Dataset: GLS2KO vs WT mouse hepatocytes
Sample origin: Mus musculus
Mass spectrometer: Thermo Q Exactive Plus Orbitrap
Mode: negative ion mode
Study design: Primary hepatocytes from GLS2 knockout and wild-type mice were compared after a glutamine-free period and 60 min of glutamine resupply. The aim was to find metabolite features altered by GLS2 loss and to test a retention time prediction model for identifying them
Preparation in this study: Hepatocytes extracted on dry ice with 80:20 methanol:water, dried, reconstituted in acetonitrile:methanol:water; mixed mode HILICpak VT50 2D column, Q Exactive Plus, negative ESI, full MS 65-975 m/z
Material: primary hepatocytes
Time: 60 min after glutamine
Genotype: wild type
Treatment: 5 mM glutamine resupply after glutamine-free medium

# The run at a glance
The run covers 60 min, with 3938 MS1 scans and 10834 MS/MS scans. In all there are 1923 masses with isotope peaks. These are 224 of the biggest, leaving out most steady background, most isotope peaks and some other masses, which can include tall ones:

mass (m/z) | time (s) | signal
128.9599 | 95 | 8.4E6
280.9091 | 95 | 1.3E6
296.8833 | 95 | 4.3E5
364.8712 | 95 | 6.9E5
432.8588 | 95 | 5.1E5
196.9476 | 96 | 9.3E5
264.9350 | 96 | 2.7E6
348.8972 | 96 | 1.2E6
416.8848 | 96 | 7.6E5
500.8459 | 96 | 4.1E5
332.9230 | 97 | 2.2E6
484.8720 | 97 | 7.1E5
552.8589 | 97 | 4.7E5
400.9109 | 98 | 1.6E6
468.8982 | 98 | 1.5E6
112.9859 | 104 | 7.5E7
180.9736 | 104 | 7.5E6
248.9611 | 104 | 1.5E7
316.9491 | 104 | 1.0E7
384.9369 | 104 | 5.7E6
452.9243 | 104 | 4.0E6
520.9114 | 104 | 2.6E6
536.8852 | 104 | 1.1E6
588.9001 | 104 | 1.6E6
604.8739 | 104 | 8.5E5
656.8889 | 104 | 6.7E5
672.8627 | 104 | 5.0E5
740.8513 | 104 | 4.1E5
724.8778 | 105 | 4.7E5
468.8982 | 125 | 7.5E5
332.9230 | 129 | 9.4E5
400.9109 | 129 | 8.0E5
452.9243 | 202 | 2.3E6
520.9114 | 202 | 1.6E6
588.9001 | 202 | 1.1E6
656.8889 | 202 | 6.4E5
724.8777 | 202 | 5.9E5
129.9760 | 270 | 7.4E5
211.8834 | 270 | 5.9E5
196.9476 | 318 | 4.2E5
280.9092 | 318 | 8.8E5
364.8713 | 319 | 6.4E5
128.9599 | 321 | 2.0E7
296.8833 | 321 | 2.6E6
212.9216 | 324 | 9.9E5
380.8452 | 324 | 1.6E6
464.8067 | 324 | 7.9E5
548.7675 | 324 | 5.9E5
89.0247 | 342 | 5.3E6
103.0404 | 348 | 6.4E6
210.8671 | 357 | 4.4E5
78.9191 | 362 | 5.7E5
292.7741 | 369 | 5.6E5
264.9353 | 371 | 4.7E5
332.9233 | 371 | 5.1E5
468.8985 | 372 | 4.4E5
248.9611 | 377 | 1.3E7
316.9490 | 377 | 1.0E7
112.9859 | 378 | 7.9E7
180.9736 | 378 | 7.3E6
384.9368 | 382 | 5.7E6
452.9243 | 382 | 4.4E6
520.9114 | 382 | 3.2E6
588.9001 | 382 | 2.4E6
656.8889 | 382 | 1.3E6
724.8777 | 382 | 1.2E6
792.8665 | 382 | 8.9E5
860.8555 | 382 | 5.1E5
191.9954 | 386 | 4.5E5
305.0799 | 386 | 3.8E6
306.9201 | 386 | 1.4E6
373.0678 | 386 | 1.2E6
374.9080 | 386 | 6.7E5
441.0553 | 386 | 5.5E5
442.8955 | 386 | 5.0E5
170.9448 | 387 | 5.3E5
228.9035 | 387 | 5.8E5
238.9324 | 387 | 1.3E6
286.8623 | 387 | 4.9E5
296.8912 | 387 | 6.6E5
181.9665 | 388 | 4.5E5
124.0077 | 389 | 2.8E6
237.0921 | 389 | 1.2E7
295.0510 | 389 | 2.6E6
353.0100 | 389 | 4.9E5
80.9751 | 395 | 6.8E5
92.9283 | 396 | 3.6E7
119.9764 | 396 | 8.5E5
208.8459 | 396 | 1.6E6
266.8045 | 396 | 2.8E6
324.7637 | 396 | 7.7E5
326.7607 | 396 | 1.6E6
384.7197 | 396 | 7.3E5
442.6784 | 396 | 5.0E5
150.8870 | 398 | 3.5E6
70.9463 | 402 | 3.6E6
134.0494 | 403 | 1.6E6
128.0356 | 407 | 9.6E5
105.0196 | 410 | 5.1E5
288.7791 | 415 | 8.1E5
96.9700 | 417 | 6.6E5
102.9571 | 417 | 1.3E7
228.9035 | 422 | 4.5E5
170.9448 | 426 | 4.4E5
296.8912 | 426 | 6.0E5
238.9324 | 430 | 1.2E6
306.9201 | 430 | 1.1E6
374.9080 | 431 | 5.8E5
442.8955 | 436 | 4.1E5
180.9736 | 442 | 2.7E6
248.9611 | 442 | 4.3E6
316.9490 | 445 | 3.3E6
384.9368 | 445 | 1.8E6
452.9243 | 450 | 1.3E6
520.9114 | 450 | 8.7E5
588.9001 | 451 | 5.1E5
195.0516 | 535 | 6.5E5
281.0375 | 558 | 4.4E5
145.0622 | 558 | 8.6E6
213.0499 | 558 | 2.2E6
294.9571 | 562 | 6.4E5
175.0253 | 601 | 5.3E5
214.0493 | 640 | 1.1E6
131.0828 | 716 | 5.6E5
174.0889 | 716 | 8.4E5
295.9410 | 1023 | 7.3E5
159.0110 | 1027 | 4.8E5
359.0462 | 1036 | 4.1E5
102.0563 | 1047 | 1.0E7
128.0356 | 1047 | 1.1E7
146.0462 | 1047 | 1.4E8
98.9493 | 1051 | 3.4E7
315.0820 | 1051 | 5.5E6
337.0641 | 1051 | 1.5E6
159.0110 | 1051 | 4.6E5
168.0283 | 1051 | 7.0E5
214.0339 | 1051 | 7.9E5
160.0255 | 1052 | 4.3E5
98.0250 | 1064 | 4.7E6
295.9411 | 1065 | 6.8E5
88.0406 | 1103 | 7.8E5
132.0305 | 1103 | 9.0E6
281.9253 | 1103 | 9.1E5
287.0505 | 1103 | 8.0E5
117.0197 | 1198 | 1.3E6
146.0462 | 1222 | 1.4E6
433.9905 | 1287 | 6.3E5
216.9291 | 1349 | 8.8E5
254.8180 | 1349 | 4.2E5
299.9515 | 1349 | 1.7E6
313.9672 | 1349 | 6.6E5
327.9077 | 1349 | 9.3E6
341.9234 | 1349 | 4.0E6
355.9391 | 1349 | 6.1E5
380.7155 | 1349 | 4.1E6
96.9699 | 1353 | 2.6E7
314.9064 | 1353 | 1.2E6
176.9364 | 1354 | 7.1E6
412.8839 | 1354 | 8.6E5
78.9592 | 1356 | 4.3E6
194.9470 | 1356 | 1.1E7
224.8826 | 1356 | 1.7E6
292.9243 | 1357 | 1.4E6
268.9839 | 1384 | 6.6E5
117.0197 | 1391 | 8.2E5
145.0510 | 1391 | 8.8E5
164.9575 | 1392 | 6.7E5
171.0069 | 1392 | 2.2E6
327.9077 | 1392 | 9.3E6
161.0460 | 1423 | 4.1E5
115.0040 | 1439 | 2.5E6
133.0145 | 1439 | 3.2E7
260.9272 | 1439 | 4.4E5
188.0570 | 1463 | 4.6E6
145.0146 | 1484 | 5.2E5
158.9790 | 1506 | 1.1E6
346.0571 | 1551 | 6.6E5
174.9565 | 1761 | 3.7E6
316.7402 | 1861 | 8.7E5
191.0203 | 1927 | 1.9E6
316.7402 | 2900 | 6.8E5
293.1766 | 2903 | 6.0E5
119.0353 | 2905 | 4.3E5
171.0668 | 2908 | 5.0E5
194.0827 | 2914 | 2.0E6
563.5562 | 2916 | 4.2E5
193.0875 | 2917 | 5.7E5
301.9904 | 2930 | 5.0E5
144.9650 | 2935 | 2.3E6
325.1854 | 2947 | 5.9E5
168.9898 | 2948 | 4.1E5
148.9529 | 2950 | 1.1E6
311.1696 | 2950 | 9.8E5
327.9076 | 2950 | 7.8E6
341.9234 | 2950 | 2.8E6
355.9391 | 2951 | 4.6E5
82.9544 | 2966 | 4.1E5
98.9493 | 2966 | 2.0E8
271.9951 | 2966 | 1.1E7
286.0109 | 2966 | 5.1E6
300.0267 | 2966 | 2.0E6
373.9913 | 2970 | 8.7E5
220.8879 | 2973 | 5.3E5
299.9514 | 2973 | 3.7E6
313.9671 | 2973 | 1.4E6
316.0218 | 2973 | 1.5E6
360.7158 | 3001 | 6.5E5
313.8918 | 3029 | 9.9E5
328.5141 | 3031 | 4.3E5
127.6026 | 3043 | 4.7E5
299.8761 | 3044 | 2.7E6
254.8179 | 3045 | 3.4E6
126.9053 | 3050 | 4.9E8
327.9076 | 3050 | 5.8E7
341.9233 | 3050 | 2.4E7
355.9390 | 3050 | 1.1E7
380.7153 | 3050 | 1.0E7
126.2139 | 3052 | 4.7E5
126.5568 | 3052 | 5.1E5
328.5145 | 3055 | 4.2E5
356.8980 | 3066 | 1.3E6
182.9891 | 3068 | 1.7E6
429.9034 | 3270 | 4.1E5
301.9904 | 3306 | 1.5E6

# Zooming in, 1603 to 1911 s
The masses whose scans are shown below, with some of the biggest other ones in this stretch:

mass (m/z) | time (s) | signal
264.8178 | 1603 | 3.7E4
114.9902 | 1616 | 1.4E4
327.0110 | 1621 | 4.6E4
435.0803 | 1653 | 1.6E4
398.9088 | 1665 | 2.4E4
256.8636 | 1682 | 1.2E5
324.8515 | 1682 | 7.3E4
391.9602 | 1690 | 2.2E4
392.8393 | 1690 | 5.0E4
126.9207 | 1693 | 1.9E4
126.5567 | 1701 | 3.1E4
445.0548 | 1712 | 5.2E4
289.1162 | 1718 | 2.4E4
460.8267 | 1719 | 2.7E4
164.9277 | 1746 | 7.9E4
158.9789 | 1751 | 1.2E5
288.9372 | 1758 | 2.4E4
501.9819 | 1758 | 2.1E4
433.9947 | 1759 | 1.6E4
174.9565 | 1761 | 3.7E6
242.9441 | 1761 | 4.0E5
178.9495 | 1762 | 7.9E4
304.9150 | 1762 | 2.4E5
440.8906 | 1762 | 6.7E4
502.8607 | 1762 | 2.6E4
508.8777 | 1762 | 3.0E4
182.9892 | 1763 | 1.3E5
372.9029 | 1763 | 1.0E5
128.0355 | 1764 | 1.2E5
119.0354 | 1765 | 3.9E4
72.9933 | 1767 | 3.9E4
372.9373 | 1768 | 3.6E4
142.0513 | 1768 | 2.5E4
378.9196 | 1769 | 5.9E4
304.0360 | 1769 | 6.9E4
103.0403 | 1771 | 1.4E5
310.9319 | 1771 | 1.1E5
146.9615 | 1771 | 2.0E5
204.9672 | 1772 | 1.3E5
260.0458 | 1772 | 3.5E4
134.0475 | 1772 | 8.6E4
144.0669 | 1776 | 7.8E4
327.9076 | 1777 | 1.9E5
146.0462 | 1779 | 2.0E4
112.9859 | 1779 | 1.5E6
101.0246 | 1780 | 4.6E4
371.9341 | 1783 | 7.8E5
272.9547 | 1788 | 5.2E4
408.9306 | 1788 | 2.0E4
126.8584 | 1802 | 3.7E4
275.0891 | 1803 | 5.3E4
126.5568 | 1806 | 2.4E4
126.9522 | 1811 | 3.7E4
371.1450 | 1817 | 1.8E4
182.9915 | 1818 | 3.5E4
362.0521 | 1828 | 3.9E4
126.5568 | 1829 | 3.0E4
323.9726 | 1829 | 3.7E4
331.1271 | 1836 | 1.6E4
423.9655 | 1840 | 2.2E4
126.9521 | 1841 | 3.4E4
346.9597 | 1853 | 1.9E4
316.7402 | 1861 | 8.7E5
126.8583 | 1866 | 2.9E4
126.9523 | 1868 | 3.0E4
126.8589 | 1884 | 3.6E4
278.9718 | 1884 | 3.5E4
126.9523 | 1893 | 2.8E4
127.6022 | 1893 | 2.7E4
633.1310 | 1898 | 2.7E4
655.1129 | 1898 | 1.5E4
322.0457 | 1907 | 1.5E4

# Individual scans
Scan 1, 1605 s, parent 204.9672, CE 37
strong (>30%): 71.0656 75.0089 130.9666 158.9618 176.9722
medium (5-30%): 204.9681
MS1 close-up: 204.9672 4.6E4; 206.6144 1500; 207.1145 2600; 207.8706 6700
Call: Reads as inorganic or metal-containing ion. (p = 0.80)

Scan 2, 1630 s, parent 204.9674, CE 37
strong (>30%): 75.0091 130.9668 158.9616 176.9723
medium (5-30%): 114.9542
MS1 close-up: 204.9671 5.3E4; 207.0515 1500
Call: Reads as inorganic or metal-containing ion. (p = 0.80)

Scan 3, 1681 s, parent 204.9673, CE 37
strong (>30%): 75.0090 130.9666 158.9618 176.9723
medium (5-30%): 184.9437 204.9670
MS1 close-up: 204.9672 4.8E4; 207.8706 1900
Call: Reads as inorganic or metal-containing ion. (p = 0.80)

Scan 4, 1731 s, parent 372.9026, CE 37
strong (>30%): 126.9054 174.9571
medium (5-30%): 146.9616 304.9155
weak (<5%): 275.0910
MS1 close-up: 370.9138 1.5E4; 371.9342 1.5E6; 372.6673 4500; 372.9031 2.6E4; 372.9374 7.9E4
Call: Reads as inorganic or metal-containing ion. (p = 0.80) The spectrum may be mixed.

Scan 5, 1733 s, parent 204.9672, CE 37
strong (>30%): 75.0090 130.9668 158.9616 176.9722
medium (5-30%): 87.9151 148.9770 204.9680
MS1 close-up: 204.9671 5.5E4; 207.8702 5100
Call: Reads as inorganic or metal-containing ion. (p = 0.80)

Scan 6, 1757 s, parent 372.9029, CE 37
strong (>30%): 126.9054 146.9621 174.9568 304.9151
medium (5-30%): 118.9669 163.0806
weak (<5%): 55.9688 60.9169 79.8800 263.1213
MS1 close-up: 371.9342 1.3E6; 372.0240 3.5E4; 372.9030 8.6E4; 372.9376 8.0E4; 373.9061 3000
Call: Reads as inorganic or metal-containing ion. (p = 0.80)

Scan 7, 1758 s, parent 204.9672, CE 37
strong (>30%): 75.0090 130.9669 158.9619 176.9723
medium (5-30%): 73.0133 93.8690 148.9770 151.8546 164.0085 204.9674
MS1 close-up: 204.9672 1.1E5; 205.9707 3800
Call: Reads as inorganic or metal-containing ion. (p = 0.80)

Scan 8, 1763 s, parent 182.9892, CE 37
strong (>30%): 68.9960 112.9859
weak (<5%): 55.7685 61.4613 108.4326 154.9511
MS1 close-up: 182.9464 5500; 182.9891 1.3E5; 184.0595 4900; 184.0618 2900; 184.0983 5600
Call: Ion formula C3HF6O2-; adduct and structure open. (p = 0.95).
Peaks: 68.9960 = CF3- | 112.9859 = C2F3O2- (CHF3 lost)

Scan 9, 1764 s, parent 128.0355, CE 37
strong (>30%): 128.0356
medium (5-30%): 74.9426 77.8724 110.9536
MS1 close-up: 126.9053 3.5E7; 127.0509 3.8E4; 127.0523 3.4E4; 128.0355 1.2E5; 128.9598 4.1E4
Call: Best ion formula, uncertain: C5H6NO3-.

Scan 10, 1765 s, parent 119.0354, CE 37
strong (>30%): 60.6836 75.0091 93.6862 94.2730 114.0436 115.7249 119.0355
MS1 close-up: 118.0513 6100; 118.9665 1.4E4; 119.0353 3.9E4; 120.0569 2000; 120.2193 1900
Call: Ion formula C4H7O4-; adduct and structure open. This scan alone may not settle the call. Some main peaks are unassigned, so the spectrum may be mixed.

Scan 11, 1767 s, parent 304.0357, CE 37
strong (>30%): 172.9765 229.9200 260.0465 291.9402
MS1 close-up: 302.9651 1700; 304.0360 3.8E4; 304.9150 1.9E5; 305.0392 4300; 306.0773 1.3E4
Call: Reads as inorganic or metal-containing ion. (p = 0.65)

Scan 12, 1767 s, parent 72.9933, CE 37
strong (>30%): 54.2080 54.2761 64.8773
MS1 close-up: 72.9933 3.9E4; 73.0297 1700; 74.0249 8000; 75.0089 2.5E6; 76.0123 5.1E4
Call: Ion formula C2HO3-; adduct and structure open. This scan alone may not settle the call. Some main peaks are unassigned, so the spectrum may be mixed.

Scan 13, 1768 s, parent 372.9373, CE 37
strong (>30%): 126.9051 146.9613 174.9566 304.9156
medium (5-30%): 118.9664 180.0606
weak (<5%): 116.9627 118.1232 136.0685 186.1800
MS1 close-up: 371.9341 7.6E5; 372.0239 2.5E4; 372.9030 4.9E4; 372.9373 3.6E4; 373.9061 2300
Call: Reads as inorganic or metal-containing ion. (p = 0.80) The spectrum may be mixed.

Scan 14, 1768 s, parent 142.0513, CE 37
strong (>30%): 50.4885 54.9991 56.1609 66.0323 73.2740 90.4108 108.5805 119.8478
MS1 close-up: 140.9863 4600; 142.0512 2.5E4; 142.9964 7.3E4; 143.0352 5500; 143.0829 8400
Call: Ion C6H8NO3-, likely [M-H]- of C6H9NO3; structure open. Some main peaks are unassigned, so the spectrum may be mixed.

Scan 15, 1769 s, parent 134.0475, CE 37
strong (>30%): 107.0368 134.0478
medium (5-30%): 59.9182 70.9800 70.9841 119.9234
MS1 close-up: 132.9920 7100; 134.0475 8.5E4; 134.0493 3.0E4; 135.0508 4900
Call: Ion C5H4N5-, likely [M-H]- of C5H5N5; structure open.

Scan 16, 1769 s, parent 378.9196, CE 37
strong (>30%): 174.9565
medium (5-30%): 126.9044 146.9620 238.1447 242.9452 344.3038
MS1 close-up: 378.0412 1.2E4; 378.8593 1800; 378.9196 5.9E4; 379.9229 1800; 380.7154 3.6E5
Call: Reads as inorganic or metal-containing ion. (p = 0.80)

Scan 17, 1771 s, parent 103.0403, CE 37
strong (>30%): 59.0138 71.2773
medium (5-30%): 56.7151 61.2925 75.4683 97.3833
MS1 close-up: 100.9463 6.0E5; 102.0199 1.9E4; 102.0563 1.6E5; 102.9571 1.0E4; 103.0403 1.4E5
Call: Ion formula C4H7O3-; adduct and structure open. This scan alone may not settle the call. (p = 0.98).
Peaks: 59.0138 = C2H3O2- (C2H4O lost)

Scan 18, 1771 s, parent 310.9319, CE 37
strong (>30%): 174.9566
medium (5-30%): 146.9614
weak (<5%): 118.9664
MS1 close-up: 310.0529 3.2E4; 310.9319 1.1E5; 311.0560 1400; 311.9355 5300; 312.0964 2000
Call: Reads as inorganic or metal-containing ion. (p = 0.80)

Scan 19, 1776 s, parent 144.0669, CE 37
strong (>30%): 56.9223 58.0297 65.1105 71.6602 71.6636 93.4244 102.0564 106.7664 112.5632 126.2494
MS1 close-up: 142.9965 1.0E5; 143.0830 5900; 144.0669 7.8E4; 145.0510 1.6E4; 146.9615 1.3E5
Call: Ion formula C6H10NO3-; adduct and structure open. Some main peaks are unassigned, so the spectrum may be mixed.

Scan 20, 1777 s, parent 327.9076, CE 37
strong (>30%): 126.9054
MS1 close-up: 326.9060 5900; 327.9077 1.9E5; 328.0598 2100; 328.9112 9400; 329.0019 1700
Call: Reads as inorganic or metal-containing ion. (p = 0.65)

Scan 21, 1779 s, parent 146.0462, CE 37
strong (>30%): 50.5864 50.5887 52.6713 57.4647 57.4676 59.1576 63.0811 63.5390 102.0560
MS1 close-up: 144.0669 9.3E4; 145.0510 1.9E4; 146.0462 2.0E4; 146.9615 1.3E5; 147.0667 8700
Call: Ion formula C5H8NO4-; adduct and structure open. This scan alone may not settle the call. Some main peaks are unassigned, so the spectrum may be mixed.

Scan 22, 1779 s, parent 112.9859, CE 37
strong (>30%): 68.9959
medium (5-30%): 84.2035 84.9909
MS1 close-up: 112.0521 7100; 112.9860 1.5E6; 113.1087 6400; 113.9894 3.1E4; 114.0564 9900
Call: [M-H]- of C2HF3O2; a weak lead is Trifluoroacetic acid, O=C(O)C(F)(F)F or something close to it. (p = 0.52).
Candidates for C2HF3O2 [M-H]-, with the chance of each: Trifluoroacetic acid, O=C(O)C(F)(F)F (0.48) | other (0.52)
Peaks: 68.9959 = CF3- (CO2 lost) | 84.9909 = CF3O- (CO lost)

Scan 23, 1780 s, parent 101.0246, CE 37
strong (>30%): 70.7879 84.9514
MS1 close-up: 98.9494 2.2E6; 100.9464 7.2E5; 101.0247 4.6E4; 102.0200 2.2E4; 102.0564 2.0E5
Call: Best ion formula, uncertain: C4H5O3-. Another ion of the same compound would help confirm this. The spectrum may be mixed.

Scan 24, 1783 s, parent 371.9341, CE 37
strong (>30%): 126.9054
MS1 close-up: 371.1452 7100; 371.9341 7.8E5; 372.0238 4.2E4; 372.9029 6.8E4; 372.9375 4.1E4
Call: Reads as inorganic or metal-containing ion. This scan alone may not settle the call. (p = 0.78)

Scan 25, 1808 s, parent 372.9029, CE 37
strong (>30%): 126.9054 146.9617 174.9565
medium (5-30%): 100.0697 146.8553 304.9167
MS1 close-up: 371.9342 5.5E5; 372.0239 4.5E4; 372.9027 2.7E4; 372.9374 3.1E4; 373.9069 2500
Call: Reads as inorganic or metal-containing ion. (p = 0.80) The spectrum may be mixed.

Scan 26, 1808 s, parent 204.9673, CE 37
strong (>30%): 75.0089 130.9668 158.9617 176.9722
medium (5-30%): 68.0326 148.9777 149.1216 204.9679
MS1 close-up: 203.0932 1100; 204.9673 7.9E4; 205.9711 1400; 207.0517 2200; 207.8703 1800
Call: Reads as inorganic or metal-containing ion. (p = 0.80)

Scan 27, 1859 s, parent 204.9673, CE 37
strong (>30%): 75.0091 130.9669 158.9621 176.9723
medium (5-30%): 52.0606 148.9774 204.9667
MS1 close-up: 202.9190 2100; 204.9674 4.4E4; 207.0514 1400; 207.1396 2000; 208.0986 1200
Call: Reads as inorganic or metal-containing ion. (p = 0.80)

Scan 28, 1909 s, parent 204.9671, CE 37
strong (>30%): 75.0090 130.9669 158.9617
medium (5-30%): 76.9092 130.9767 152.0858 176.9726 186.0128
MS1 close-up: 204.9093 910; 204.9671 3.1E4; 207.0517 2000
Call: Reads as inorganic or metal-containing ion. (p = 0.80)

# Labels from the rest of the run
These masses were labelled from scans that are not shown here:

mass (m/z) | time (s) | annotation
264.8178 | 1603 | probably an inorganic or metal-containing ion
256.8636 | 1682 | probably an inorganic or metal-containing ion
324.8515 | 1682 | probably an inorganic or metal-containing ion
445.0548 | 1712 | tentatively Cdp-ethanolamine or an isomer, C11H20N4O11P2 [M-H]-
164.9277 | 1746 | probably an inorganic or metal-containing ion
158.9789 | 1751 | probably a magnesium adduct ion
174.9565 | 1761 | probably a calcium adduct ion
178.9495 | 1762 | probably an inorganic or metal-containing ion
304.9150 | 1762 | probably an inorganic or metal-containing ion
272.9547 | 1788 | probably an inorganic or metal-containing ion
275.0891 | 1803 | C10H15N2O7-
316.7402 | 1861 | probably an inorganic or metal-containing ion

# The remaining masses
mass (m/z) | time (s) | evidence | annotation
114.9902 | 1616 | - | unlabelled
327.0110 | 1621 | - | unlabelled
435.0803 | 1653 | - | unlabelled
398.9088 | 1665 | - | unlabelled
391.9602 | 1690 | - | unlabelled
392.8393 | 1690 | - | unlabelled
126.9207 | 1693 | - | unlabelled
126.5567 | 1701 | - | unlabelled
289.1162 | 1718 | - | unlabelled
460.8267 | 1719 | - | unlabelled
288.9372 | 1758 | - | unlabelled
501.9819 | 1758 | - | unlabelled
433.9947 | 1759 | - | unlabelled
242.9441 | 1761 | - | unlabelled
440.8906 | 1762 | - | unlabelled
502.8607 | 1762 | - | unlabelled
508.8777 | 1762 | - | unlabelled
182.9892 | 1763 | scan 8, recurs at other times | C3HF6O2- (perhaps background, or a peak's tail)
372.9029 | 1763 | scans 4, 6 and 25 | probably an inorganic or metal-containing ion
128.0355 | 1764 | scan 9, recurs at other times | tentatively C5H6NO3- (perhaps background, or a peak's tail)
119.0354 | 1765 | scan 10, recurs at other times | probably C4H7O4- (the spectrum may be mixed) (perhaps background, or a peak's tail)
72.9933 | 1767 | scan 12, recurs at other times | probably C2HO3- (the spectrum may be mixed) (perhaps background, or a peak's tail)
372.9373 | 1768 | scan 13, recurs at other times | probably an inorganic or metal-containing ion (perhaps background, or a peak's tail)
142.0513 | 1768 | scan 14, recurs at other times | probably C6H9NO3 [M-H]- (the spectrum may be mixed) (perhaps background, or a peak's tail)
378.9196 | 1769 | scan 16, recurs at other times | probably an inorganic or metal-containing ion (perhaps background, or a peak's tail)
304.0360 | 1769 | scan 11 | probably an inorganic or metal-containing ion
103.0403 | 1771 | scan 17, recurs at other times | probably C4H7O3- (perhaps background, or a peak's tail)
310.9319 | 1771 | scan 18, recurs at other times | probably an inorganic or metal-containing ion (perhaps background, or a peak's tail)
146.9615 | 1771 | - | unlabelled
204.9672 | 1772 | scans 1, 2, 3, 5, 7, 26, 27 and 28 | probably an inorganic or metal-containing ion
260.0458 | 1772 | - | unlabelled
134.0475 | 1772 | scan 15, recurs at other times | probably C5H5N5 [M-H]- (perhaps background, or a peak's tail)
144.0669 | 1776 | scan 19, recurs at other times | probably C6H10NO3- (the spectrum may be mixed) (perhaps background, or a peak's tail)
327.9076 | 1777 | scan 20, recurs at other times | probably an inorganic or metal-containing ion (perhaps background, or a peak's tail)
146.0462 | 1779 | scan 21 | probably C5H8NO4- (the spectrum may be mixed)
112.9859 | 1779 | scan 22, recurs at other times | tentatively Trifluoroacetic acid or an isomer, C2HF3O2 [M-H]-, usually a lab contaminant (perhaps background, or a peak's tail)
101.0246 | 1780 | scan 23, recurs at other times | tentatively C4H5O3- (the spectrum may be mixed) (perhaps background, or a peak's tail)
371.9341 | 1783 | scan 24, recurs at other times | probably an inorganic or metal-containing ion (perhaps background, or a peak's tail)
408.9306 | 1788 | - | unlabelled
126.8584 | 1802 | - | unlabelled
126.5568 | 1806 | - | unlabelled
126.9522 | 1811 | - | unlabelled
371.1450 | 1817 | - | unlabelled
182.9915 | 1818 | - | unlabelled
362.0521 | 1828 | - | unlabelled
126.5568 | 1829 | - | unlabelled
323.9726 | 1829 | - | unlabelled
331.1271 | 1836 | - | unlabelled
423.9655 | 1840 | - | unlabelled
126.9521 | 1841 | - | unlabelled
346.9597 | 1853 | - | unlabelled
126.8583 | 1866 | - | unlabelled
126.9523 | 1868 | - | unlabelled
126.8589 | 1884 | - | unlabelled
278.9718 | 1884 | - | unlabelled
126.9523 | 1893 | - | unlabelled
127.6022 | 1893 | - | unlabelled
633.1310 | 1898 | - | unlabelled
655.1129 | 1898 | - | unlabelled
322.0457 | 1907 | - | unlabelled